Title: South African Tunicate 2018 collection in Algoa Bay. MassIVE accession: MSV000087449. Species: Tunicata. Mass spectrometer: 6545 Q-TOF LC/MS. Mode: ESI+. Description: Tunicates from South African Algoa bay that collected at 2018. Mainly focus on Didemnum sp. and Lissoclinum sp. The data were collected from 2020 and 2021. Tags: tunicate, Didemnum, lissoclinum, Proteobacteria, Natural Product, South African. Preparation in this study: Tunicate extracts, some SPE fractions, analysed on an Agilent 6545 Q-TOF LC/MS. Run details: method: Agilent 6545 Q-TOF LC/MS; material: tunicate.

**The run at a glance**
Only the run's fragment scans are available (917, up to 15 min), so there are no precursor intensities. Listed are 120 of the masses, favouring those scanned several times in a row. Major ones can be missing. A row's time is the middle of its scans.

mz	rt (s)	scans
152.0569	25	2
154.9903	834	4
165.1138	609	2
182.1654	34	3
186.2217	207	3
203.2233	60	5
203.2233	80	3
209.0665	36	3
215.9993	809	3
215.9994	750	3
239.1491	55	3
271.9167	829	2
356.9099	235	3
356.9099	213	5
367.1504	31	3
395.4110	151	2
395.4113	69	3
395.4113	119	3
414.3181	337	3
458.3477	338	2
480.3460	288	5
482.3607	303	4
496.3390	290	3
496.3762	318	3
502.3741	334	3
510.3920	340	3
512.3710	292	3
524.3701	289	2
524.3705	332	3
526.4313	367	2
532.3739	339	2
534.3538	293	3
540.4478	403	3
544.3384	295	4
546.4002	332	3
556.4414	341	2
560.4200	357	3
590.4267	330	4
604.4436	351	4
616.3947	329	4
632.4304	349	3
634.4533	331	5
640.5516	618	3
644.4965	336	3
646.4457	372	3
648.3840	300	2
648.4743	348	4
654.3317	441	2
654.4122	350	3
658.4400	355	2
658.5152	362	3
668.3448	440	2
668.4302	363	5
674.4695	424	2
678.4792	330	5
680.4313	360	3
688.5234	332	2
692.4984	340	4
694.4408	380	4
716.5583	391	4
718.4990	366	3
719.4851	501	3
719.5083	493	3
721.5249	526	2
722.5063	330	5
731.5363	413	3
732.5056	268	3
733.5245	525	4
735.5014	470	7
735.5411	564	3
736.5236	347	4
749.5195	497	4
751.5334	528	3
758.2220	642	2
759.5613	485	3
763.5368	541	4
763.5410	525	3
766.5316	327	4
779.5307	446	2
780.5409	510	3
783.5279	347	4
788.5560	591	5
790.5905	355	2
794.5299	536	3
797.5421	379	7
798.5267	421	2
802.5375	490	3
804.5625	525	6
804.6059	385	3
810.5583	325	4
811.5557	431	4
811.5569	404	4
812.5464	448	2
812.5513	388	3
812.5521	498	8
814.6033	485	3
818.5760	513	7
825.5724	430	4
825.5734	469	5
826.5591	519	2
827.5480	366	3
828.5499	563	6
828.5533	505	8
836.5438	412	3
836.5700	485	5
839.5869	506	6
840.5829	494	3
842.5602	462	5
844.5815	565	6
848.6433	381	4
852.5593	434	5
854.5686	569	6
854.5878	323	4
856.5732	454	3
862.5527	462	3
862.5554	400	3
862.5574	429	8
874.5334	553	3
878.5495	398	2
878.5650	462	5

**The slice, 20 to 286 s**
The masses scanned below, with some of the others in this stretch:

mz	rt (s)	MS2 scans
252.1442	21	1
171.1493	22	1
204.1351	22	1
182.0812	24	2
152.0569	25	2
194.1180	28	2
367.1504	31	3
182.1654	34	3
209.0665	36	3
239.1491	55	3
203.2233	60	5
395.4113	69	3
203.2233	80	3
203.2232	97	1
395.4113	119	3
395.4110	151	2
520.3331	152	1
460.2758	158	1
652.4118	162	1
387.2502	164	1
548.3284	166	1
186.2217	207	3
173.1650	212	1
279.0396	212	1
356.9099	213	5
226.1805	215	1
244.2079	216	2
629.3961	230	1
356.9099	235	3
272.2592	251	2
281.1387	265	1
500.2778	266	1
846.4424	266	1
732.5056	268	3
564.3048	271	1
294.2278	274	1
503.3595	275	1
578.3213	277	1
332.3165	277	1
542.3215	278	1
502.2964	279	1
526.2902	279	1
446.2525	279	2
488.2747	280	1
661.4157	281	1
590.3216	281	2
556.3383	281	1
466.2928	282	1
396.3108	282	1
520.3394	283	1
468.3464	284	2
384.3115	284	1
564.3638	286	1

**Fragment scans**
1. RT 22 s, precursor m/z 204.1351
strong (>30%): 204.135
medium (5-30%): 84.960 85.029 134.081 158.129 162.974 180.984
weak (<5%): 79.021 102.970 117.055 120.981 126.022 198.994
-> C8H18N3O3+; most likely C8H17N3O3 as [M+H]+. No structure assigned. This scan alone may not settle the call. Confidence 0.84.
Fragment ions:
- 204.135: precursor
- 158.129: C7H16N3O+ loss of CH2O2
- 134.081: C5H12NO3+ loss of C3H6N2
- 117.055: C5H9O3+ loss of C3H9N3
- 85.029: C4H5O2+

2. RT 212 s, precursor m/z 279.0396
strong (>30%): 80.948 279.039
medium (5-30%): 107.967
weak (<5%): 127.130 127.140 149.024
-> Reads as inorganic or metal-containing ion. Confidence 0.65.

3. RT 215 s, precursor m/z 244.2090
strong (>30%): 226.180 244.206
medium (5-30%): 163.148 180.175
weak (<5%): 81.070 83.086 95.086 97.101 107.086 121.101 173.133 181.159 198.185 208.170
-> Small ions: 97.101 C7H13+, 83.086 C6H11+. Formula: undetermined. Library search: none.

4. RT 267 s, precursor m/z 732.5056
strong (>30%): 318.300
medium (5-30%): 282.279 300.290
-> Tentative formulas, best first: C42H70NO9+, score 0.82. Top candidate: [M+H]+ of C42H69NO9. Under C42H70NO9+: peaks explained: 318.300 C18H40NO3+, 300.290 C18H38NO2+, 282.279 C18H36NO+. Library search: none.

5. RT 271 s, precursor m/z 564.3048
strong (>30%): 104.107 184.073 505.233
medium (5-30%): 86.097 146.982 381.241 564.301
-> Tentatively the lipid LPC 20:5 (C28H48NO7P, [M+Na]+). Confidence 0.66.
Fragment ions:
- 564.301: precursor
- 505.233: C25H39NaO7P+ loss of C3H9N
- 146.982: C2H5NaO4P+
- 104.107: C5H14NO+
- 86.097: C5H12N+

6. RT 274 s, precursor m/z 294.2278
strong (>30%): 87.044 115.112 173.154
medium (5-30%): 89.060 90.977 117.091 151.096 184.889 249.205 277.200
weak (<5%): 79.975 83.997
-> C14H32NO5+; most likely C14H28O5 as [M+NH4]+. No structure assigned. Confidence 0.97.
Structure candidates for C14H28O5 [M+NH4]+, most likely first:
- 2-[2-(2-butoxypropoxy)propoxy]propyl formate, CCCCOC(C)COC(C)COC(C)COC=O: 9%
- CCCCOCC(C)OCC(C)OCC(C)OC=O (in silico): 7%
- CCCCOCCCOCCCOCCCOC=O (in silico): 3%
- 2-[2-(2-butan-2-yloxypropoxy)propoxy]propyl formate, CCC(C)OC(C)COC(C)COC(C)COC=O: 3%
- none of these: 78%
Fragment ions:
- 277.200: C14H29O5+ loss of NH3
- 249.205: C13H29O4+ loss of CH3NO
- 173.154: C10H21O2+
- 151.096: C6H15O4+
- 117.091: C6H13O2+
- 115.112: C7H15O+
- 89.060: C4H9O2+
- 87.044: C4H7O2+

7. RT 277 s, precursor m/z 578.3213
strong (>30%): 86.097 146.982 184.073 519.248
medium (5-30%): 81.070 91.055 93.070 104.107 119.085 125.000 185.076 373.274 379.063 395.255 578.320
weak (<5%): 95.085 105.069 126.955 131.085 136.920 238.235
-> Tentatively the lipid LPC 21:5 (C29H50NO7P, [M+Na]+). Confidence 0.76.
Fragment ions:
- 578.320: precursor
- 519.248: C26H41NaO7P+ loss of C3H9N
- 373.274: C24H37O3+
- 146.982: C2H5NaO4P+
- 126.955: C2HNaO3P+
- 119.085: C9H11+
- 105.069: C8H9+
- 104.107: C5H14NO+
- 95.085: C7H11+
- 93.070: C7H9+
- 91.055: C7H7+
- 86.097: C5H12N+
- 81.070: C6H9+

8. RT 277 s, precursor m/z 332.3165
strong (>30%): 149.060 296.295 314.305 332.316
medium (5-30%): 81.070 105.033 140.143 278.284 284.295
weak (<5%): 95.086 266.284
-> C19H42NO3+; most likely C19H41NO3 as [M+H]+. No structure assigned.

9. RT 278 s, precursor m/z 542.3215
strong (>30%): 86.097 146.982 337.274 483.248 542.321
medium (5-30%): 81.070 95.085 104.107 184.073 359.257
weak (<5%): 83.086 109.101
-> C26H50NNaO7P+; most likely C26H50NO7P as [M+Na]+. No structure assigned. Confidence 0.98. Likely class: Glycerophospholipids.
Fragment ions:
- 542.321: precursor
- 483.248: C23H41NaO7P+ loss of C3H9N
- 337.274: C21H37O3+
- 146.982: C2H5NaO4P+
- 109.101: C8H13+
- 104.107: C5H14NO+
- 95.085: C7H11+
- 86.097: C5H12N+
- 83.086: C6H11+
- 81.070: C6H9+

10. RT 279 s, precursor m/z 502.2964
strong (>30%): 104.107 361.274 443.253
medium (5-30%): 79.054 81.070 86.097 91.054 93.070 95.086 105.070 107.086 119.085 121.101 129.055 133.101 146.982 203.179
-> Ion formula probably C25H45NO7P+. Confidence 0.67.
Fragment ions:
- 361.274: C23H37O3+
- 203.179: C15H23+
- 133.101: C10H13+
- 129.055: C6H9O3+
- 121.101: C9H13+
- 119.085: C9H11+
- 107.086: C8H11+
- 105.070: C8H9+
- 104.107: C5H14NO+
- 95.086: C7H11+
- 93.070: C7H9+
- 91.054: C7H7+
- 86.097: C5H12N+
- 81.070: C6H9+
- 79.054: C6H7+

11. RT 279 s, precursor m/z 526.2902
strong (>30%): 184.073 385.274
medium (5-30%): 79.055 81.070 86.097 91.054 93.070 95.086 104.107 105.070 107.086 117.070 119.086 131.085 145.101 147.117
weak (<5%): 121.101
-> Ion formula C27H45NO7P+; adduct and structure open. Confidence 0.99. Likely class: Glycerophospholipids.
Fragment ions:
- 385.274: C25H37O3+
- 147.117: C11H15+
- 145.101: C11H13+
- 131.085: C10H11+
- 121.101: C9H13+
- 119.086: C9H11+
- 117.070: C9H9+
- 107.086: C8H11+
- 105.070: C8H9+
- 104.107: C5H14NO+
- 95.086: C7H11+
- 93.070: C7H9+
- 91.054: C7H7+
- 86.097: C5H12N+
- 81.070: C6H9+
- 79.055: C6H7+

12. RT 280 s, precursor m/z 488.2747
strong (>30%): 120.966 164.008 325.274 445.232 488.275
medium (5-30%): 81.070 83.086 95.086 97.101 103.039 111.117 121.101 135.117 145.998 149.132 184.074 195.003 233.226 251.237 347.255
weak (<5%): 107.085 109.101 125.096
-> Ion formula C22H44NNaO7P+; adduct and structure open. Confidence 0.98. Likely class: Glycerophospholipids.
Fragment ions:
- 488.275: precursor
- 445.232: C20H39NaO7P+ loss of C2H5N
- 347.255: C20H36NaO3+
- 325.274: C20H37O3+
- 251.237: C17H31O+
- 233.226: C17H29+
- 195.003: C3H9NaO6P+
- 164.008: C2H8NNaO4P+
- 149.132: C11H17+
- 145.998: C2H6NNaO3P+
- 135.117: C10H15+
- 125.096: C8H13O+
- 121.101: C9H13+
- 111.117: C8H15+
- 109.101: C8H13+
- 107.085: C8H11+
- 103.039: C4H7O3+
- 97.101: C7H13+
- 95.086: C7H11+
- 83.086: C6H11+
- 81.070: C6H9+

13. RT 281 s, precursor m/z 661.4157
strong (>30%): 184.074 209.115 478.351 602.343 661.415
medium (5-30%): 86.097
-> Mass differences fit C3H9N to 602.343. Small ions: 86.097 C5H12N+. Formula: undetermined. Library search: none.

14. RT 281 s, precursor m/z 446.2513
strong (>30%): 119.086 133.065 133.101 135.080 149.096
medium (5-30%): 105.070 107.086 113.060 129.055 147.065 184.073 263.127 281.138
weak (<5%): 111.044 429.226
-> C25H36NO6+; most likely C25H32O6 as [M+NH4]+. No structure assigned. Confidence 0.95.
Structure candidates for C25H32O6 [M+NH4]+, most likely first:
- Cc1ccc(C2OC3COC(c4ccc(C(C)C)cc4)OC3C(C(O)CO)O2)cc1C: 19%
- Cc1ccc(C2OCC3OC(c4ccc(C(C)C)cc4)OC(C(O)CO)C3O2)cc1C: 10%
- Cc1ccc(C2OC(C(O)CO)C3OC(c4ccc(C)c(C)c4)OC(C)C3O2)cc1C: 5%
- none of these: 66%
Fragment ions:
- 429.226: C25H33O6+ loss of NH3
- 281.138: C15H21O5+
- 263.127: C15H19O4+
- 149.096: C10H13O+
- 147.065: C6H11O4+
- 135.080: C9H11O+
- 133.101: C10H13+
- 133.065: C9H9O+
- 129.055: C6H9O3+
- 119.086: C9H11+
- 113.060: C6H9O2+
- 111.044: C6H7O2+
- 107.086: C8H11+
- 105.070: C8H9+

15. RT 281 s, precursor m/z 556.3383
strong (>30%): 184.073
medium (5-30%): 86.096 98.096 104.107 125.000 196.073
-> Elutes with scan 7, and together they fit one molecule, C29H50NO7P, as [M+Na]+ there and [M+H]+ here. [M+H]+ of LPC 21:5, C29H50NO7P (rule-based lipid annotation). Double-bond position and branching are not determined.
Fragment ions:
- 196.073: C6H15NO4P+
- 125.000: C2H6O4P+
- 104.107: C5H14NO+
- 98.096: C6H12N+
- 86.096: C5H12N+

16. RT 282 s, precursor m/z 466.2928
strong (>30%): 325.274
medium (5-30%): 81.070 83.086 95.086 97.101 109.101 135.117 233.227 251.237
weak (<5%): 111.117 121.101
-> LPE 17:1, C22H44NO7P, [M+H]+; lysophosphatidylethanolamine by its class-specific fragments. Double-bond position and branching are not determined.
Fragment ions:
- 325.274: C20H37O3+
- 251.237: C17H31O+
- 233.227: C17H29+
- 135.117: C10H15+
- 121.101: C9H13+
- 111.117: C8H15+
- 109.101: C8H13+
- 97.101: C7H13+
- 95.086: C7H11+
- 83.086: C6H11+
- 81.070: C6H9+

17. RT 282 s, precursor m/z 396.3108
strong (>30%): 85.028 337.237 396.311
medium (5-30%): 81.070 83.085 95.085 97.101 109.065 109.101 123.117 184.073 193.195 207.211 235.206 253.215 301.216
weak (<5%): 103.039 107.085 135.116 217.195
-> acylcarnitine; CAR 16:2; C23H41NO4; [M+H]+.
Fragment ions:
- 396.311: precursor
- 337.237: C20H33O4+ loss of C3H9N
- 301.216: C20H29O2+
- 253.215: C16H29O2+
- 235.206: C16H27O+
- 217.195: C16H25+
- 207.211: C15H27+
- 193.195: C14H25+
- 135.116: C10H15+
- 123.117: C9H15+
- 109.101: C8H13+
- 109.065: C7H9O+
- 107.085: C8H11+
- 103.039: C4H7O3+
- 97.101: C7H13+
- 95.085: C7H11+
- 85.028: C4H5O2+
- 83.085: C6H11+
- 81.070: C6H9+

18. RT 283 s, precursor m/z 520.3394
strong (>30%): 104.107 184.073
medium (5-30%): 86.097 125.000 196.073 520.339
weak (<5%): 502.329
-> Lipid: LPC 18:2 (C26H50NO7P, [M+H]+).
Fragment ions:
- 520.339: precursor
- 502.329: C26H49NO6P+ loss of H2O
- 196.073: C6H15NO4P+
- 125.000: C2H6O4P+
- 104.107: C5H14NO+
- 86.097: C5H12N+

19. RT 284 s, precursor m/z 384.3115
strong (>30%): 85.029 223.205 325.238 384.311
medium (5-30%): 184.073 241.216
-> Ion formula C22H42NO4+; adduct and structure open. Confidence 1.00. Likely class: Fatty Acyls.
Fragment ions:
- 384.311: precursor
- 325.238: C19H33O4+ loss of C3H9N
- 241.216: C15H29O2+
- 223.205: C15H27O+
- 85.029: C4H5O2+

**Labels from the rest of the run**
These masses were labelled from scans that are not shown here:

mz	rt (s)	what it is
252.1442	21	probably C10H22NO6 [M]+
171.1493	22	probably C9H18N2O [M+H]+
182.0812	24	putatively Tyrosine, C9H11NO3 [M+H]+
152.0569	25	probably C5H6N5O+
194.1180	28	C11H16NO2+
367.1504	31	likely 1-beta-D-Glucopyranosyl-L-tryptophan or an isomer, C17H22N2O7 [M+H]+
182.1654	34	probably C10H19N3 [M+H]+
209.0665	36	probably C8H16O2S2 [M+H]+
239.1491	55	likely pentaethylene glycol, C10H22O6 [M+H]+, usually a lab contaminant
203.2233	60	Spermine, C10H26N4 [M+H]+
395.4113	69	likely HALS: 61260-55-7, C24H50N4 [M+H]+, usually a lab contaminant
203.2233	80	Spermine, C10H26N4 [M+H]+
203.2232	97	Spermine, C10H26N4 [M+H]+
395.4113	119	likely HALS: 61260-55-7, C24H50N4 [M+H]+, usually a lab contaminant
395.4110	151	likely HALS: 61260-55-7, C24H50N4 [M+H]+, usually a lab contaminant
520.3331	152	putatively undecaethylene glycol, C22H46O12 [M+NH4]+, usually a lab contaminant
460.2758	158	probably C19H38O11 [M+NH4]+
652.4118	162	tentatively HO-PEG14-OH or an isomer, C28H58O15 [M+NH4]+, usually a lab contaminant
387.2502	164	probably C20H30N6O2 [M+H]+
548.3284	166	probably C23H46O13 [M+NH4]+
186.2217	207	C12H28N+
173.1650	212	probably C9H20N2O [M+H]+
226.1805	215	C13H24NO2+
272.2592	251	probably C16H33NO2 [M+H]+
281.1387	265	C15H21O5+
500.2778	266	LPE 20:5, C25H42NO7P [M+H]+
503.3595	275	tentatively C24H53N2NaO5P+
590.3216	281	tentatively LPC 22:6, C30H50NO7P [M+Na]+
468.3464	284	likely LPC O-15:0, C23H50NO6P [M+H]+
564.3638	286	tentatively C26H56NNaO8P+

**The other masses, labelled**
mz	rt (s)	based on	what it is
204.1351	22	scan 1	probably C8H17N3O3 [M+H]+
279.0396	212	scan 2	probably an inorganic or metal-containing ion
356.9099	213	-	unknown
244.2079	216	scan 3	unknown
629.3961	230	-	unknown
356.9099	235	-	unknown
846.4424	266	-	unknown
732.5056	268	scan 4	unknown
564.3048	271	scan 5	tentatively LPC 20:5, C28H48NO7P [M+Na]+
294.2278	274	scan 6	probably C14H28O5 [M+NH4]+
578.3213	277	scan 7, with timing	probably [M+Na]+ of the molecule that gives 556.3383 (LPC 21:5)
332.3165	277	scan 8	probably C19H41NO3 [M+H]+
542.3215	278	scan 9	probably C26H50NO7P [M+Na]+
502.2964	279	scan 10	tentatively C25H45NO7P+
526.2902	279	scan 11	C27H45NO7P+
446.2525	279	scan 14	probably C25H32O6 [M+NH4]+
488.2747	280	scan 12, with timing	probably [M+Na]+ of the molecule that gives 466.2928 (LPE 17:1)
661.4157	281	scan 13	unknown
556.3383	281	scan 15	LPC 21:5, C29H50NO7P [M+H]+
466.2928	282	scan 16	LPE 17:1, C22H44NO7P [M+H]+
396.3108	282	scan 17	CAR 16:2, C23H41NO4 [M+H]+
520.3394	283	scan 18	LPC 18:2, C26H50NO7P [M+H]+
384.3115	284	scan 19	C22H42NO4+

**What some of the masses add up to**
- At 281 s, 2 masses probably come from one molecule, LPC 21:5 (C29H50NO7P): 556.3383 [M+H]+ and 578.3213 [M+Na]+.
- At 282 s, 2 masses probably come from one molecule, LPE 17:1 (C22H44NO7P): 466.2928 [M+H]+ and 488.2747 [M+Na]+.